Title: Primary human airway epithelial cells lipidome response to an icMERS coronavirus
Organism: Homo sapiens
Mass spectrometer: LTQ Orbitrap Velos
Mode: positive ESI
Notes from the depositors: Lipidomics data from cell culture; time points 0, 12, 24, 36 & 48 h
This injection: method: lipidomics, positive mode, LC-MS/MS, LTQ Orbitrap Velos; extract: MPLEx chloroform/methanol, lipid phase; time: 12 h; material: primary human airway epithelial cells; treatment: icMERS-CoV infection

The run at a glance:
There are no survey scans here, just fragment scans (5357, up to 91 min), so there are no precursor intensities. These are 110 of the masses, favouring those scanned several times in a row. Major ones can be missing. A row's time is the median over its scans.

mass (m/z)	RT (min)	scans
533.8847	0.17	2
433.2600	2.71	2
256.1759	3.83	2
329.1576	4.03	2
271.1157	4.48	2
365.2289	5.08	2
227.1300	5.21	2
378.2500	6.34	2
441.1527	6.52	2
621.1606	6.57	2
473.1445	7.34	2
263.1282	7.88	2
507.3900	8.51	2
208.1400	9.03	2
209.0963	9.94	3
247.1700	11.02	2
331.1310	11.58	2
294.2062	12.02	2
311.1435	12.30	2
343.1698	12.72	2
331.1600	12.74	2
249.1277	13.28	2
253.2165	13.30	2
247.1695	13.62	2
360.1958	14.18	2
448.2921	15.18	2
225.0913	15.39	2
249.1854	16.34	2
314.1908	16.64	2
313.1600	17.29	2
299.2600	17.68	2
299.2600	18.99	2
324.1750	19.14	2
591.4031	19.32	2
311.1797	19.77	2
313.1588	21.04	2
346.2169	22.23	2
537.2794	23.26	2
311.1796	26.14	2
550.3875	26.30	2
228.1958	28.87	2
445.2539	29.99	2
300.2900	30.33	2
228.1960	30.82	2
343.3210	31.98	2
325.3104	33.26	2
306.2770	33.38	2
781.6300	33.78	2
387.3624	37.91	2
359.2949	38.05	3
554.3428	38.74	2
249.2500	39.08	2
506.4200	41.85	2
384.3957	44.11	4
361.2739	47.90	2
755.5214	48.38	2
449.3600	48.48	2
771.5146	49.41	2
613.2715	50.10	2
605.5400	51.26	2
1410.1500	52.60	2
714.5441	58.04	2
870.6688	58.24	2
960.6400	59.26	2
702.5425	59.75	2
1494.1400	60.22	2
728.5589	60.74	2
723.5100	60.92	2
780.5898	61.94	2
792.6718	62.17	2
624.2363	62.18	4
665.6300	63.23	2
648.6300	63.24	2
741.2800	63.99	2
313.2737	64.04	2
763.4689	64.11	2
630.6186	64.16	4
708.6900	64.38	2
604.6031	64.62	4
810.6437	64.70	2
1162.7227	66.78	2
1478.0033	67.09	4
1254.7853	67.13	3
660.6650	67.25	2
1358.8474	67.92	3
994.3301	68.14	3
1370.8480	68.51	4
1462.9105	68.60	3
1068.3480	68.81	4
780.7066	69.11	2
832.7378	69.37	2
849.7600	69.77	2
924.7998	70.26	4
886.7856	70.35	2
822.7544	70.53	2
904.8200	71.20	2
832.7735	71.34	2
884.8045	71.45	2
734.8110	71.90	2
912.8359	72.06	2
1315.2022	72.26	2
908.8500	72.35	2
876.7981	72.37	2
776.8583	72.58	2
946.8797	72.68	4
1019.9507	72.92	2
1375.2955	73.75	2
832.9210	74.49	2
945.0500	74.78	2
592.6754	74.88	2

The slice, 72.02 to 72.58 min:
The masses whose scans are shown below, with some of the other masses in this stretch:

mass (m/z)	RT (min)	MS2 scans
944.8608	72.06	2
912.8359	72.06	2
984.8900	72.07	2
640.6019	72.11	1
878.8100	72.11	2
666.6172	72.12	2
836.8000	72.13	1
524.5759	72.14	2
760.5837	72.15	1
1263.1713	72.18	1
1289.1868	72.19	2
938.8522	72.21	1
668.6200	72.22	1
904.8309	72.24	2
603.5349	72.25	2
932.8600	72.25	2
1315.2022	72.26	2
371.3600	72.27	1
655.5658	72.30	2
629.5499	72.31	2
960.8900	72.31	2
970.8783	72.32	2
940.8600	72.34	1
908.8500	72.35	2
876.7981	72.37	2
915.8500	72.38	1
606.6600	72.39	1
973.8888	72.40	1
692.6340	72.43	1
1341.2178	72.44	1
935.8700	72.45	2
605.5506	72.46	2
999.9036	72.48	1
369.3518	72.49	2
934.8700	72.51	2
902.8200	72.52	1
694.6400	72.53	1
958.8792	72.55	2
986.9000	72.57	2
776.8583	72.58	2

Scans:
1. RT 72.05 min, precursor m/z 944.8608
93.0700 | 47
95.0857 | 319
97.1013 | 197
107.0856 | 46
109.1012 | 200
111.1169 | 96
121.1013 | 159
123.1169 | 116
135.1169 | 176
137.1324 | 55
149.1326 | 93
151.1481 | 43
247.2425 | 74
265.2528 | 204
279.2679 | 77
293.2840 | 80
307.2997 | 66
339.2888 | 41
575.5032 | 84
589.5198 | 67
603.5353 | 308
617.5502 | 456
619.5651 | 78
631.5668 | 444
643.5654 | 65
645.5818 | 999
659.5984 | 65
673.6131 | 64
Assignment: [M+NH4]+ of TG 57:3, C60H110O6 (rule-based lipid annotation).
Peaks: 673.6131 C44H81O4+; 659.5984 C43H79O4+; 645.5818 C42H77O4+; 643.5654 C42H75O4+; 631.5668 C41H75O4+; 619.5651 C40H75O4+; 617.5502 C40H73O4+; 603.5353 C39H71O4+; 589.5198 C38H69O4+; 575.5032 C37H67O4+; 339.2888 C21H39O3+; 307.2997 C21H39O+; 293.2840 C20H37O+; 279.2679 C19H35O+; 265.2528 C18H33O+; 247.2425 C18H31+; 151.1481 C11H19+; 149.1326 C11H17+; 137.1324 C10H17+; 135.1169 C10H15+; 123.1169 C9H15+; 121.1013 C9H13+; 111.1169 C8H15+; 109.1012 C8H13+; 107.0856 C8H11+; 97.1013 C7H13+; 95.0857 C7H11+; 93.0700 C7H9+

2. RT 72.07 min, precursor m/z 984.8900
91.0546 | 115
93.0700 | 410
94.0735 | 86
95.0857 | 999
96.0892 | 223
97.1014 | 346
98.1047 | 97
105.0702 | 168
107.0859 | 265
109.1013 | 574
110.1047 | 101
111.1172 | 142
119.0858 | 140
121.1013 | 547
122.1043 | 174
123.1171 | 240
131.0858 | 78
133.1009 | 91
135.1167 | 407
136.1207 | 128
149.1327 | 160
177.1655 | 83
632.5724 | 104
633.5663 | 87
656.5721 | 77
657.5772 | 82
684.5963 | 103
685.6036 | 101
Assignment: Best ion formula, uncertain: C63H116NO6+.

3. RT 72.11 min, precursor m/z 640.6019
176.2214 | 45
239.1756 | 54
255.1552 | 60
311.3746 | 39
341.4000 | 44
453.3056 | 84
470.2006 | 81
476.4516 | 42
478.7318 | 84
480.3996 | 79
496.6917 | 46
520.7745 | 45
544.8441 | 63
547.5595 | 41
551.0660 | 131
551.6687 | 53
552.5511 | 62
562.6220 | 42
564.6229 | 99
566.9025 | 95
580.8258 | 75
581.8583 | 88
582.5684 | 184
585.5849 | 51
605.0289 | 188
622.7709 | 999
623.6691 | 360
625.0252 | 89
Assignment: Best ion formula, uncertain: C43H78NO2+. A better scan would help confirm this.

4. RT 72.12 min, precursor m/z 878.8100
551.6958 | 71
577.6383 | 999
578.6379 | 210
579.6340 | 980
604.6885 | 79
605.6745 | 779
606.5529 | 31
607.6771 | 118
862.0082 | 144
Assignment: Best ion formula, uncertain: C55H106NO6+. What was isolated is the M+2 isotope of that ion.

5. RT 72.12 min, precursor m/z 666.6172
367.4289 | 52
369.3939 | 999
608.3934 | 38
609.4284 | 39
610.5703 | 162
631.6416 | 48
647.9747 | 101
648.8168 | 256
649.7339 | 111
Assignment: Best ion formula, uncertain: C45H80NO2+. A better scan would help confirm this.

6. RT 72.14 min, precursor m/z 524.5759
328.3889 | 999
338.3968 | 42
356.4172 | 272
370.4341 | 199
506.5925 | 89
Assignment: The ion is C35H74NO+. A better scan would help confirm this. Some main peaks are unassigned, so the spectrum may be mixed.

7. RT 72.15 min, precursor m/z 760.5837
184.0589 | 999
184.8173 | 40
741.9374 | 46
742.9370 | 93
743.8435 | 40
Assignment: Best ion formula, uncertain: C42H83NO8P+. A better scan would help confirm this.

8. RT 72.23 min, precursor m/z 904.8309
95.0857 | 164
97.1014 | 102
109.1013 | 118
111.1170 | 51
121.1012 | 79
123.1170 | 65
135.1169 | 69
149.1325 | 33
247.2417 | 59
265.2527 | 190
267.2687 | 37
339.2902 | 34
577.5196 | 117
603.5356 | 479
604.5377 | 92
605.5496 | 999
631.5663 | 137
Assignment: Lipid: TG 54:2 (C57H106O6, [M+NH4]+).
Peaks: 631.5663 C41H75O4+; 605.5496 C39H73O4+; 603.5356 C39H71O4+; 577.5196 C37H69O4+; 265.2527 C18H33O+; 247.2417 C18H31+; 135.1169 C10H15+; 123.1170 C9H15+; 121.1012 C9H13+; 111.1170 C8H15+; 109.1013 C8H13+; 97.1014 C7H13+; 95.0857 C7H11+

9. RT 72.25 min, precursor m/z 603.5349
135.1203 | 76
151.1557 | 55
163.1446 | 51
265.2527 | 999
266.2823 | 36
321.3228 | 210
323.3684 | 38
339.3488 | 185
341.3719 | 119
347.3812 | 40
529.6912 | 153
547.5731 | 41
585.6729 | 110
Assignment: The ion is C39H71O4+.
Peaks: 265.2527 C18H33O+

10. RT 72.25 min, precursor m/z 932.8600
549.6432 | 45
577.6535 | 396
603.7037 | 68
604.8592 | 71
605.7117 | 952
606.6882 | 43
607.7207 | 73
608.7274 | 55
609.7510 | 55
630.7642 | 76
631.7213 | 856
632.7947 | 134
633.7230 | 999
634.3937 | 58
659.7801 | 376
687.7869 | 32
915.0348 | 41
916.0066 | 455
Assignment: The ion is C59H114NO6+. A better scan would help confirm this.

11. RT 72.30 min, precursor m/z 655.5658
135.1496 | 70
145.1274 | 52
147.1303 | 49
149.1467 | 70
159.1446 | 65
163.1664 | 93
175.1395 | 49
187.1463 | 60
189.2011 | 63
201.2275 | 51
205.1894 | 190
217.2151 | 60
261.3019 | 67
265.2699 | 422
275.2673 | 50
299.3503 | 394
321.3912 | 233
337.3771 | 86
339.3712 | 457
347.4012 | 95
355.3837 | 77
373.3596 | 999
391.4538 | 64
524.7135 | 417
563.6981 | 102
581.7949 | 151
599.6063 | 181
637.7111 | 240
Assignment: Best ion formula, uncertain: C43H75O4+. A better scan would help confirm this. Some main peaks are unassigned, so the spectrum may be mixed.

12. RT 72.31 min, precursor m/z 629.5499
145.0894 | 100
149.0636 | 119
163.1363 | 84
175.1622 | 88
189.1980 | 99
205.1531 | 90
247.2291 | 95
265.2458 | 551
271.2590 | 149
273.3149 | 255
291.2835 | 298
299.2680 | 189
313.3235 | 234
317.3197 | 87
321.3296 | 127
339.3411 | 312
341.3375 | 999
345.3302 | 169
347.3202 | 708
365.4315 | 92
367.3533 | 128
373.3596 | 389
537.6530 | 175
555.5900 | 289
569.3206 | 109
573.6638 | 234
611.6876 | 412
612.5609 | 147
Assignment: The ion is C41H73O4+. A better scan would help confirm this.

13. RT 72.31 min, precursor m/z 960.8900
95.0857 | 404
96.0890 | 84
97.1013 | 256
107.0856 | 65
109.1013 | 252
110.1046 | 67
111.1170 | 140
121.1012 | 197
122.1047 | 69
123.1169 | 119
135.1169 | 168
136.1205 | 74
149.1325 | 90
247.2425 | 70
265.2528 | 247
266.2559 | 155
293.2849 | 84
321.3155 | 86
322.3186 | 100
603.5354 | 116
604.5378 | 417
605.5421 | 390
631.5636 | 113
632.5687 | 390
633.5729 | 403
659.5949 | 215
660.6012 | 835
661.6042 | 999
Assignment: Best ion formula, uncertain: C61H116NO6+. What was isolated is the M+2 isotope of that ion.

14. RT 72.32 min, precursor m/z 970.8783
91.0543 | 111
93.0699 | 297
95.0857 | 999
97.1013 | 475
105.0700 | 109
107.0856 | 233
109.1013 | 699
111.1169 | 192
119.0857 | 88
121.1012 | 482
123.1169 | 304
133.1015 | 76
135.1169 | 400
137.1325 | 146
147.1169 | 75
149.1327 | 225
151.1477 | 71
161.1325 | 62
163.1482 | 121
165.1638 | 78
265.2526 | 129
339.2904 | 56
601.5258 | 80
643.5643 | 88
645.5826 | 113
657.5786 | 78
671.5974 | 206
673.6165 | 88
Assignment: Best ion formula, uncertain: C62H116NO6+.
Peaks: 673.6165 C44H81O4+; 671.5974 C44H79O4+; 645.5826 C42H77O4+; 643.5643 C42H75O4+; 339.2904 C21H39O3+; 265.2526 C18H33O+; 165.1638 C12H21+; 163.1482 C12H19+; 161.1325 C12H17+; 151.1477 C11H19+; 149.1327 C11H17+; 147.1169 C11H15+; 137.1325 C10H17+; 135.1169 C10H15+; 133.1015 C10H13+; 123.1169 C9H15+; 121.1012 C9H13+; 119.0857 C9H11+; 111.1169 C8H15+; 109.1013 C8H13+; 107.0856 C8H11+; 105.0700 C8H9+; 97.1013 C7H13+; 95.0857 C7H11+; 93.0699 C7H9+; 91.0543 C7H7+

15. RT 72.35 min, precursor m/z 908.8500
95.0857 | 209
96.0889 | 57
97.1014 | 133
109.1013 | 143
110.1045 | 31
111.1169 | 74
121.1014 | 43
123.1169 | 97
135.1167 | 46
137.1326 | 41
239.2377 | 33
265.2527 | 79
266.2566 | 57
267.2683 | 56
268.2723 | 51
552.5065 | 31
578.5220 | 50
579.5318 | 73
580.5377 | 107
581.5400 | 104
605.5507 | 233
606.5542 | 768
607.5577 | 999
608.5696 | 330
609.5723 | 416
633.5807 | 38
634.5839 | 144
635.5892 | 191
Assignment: Low-mass fragments fit 123.1169 C9H15+, 111.1169 C8H15+, 109.1013 C8H13+, 97.1014 C7H13+, 95.0857 C7H11+. No confident formula. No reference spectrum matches.

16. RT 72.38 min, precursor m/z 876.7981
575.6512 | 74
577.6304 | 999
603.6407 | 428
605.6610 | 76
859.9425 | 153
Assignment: Likely formula C55H102O6 ([M+NH4]+, ion C55H106NO6+). A better scan would help confirm this.
Peaks: 605.6610 C42H85O+; 577.6304 C40H81O+; 575.6512 C41H83+

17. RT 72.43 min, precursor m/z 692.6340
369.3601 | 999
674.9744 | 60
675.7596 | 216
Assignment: Best ion formula, uncertain: C47H82NO2+.

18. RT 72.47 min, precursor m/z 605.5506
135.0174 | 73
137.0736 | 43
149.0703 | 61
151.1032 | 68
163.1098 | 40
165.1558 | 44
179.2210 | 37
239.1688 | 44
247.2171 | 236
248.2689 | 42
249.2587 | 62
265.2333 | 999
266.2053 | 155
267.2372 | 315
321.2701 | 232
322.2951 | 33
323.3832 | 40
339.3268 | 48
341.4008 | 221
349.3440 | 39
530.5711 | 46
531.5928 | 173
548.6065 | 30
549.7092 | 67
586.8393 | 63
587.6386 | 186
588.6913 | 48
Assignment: The ion is C39H73O4+. A better scan would help confirm this.

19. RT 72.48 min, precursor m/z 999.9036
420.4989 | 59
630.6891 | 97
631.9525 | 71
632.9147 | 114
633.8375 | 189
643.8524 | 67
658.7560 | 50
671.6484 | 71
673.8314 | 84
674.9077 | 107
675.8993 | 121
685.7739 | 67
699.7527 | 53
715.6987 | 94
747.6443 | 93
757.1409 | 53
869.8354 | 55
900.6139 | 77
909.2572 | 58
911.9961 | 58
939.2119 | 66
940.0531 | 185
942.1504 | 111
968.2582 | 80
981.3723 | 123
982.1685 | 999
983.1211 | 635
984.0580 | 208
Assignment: Best ion formula, uncertain: C63H119N2O6+. This ion alone may not settle the call.

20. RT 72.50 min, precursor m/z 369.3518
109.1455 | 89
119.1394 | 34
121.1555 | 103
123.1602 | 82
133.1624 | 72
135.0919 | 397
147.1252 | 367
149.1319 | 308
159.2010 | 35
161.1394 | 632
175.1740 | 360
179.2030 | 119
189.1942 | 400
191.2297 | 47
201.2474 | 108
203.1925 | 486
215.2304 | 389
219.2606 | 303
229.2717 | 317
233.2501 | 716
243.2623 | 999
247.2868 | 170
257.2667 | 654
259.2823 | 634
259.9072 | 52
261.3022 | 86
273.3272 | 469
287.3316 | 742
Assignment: The ion is C27H45+. A better scan would help confirm this. Some main peaks are unassigned, so the spectrum may be mixed.

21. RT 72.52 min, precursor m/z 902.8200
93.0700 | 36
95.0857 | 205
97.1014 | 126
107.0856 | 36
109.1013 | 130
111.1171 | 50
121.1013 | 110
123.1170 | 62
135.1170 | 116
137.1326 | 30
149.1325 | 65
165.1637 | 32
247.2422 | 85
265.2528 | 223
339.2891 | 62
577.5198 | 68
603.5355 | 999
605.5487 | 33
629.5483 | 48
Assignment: [M+NH4]+ of TG 54:3, C57H104O6 (rule-based lipid annotation).
Peaks: 629.5483 C41H73O4+; 603.5355 C39H71O4+; 577.5198 C37H69O4+; 339.2891 C21H39O3+; 265.2528 C18H33O+; 247.2422 C18H31+; 149.1325 C11H17+; 135.1170 C10H15+; 123.1170 C9H15+; 121.1013 C9H13+; 111.1171 C8H15+; 109.1013 C8H13+; 97.1014 C7H13+; 95.0857 C7H11+

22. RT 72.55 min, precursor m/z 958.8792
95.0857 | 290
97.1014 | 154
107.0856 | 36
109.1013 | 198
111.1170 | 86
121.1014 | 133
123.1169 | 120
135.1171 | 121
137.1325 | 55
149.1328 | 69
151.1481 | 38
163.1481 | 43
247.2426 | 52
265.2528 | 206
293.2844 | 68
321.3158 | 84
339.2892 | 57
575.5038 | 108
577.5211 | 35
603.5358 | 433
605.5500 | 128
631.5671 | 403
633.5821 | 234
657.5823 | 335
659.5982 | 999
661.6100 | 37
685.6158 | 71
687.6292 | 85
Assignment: triacylglycerol; TG 58:3; C61H112O6; [M+NH4]+. Only the total of carbons and double bonds is known.
Peaks: 687.6292 C45H83O4+; 685.6158 C45H81O4+; 659.5982 C43H79O4+; 657.5823 C43H77O4+; 633.5821 C41H77O4+; 631.5671 C41H75O4+; 605.5500 C39H73O4+; 603.5358 C39H71O4+; 575.5038 C37H67O4+; 339.2892 C21H39O3+; 321.3158 C22H41O+; 293.2844 C20H37O+; 265.2528 C18H33O+; 247.2426 C18H31+; 163.1481 C12H19+; 149.1328 C11H17+; 137.1325 C10H17+; 135.1171 C10H15+; 123.1169 C9H15+; 121.1014 C9H13+; 111.1170 C8H15+; 109.1013 C8H13+; 97.1014 C7H13+; 95.0857 C7H11+

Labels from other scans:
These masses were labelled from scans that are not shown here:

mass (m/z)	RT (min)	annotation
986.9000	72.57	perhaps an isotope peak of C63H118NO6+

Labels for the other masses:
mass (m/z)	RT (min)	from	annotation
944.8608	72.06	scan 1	TG 57:3, C60H110O6 [M+NH4]+
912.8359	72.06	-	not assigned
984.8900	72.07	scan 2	perhaps an isotope peak of C63H116NO6+
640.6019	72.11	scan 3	tentatively C43H78NO2+
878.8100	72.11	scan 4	perhaps an isotope peak of C55H106NO6+
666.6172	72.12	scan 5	tentatively C45H80NO2+
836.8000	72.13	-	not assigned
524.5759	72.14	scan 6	probably C35H74NO+ (the spectrum may be mixed)
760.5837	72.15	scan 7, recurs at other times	tentatively C42H83NO8P+ (perhaps background, or a peak's tail)
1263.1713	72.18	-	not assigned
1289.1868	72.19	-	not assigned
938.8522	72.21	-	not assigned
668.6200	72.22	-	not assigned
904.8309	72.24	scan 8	TG 54:2, C57H106O6 [M+NH4]+
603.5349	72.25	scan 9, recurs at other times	C39H71O4+ (perhaps background, or a peak's tail)
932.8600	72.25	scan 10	probably C59H114NO6+
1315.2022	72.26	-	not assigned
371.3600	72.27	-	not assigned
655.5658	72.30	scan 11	tentatively C43H75O4+ (the spectrum may be mixed)
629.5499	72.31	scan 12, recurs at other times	probably C41H73O4+ (perhaps background, or a peak's tail)
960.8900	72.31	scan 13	perhaps an isotope peak of C61H116NO6+
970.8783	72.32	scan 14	tentatively C62H116NO6+
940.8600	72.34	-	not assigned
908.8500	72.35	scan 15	not assigned
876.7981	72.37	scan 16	probably C55H102O6 [M+NH4]+
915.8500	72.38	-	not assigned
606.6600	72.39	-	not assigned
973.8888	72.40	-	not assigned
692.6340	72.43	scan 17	tentatively C47H82NO2+
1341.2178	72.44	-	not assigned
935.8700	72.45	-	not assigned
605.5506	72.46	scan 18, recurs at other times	probably C39H73O4+ (perhaps background, or a peak's tail)
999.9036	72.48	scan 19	tentatively C63H119N2O6+
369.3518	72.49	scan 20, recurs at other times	probably C27H45+ (the spectrum may be mixed) (perhaps background, or a peak's tail)
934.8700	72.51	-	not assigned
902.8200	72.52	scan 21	TG 54:3, C57H104O6 [M+NH4]+
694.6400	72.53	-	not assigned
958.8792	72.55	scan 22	TG 58:3, C61H112O6 [M+NH4]+
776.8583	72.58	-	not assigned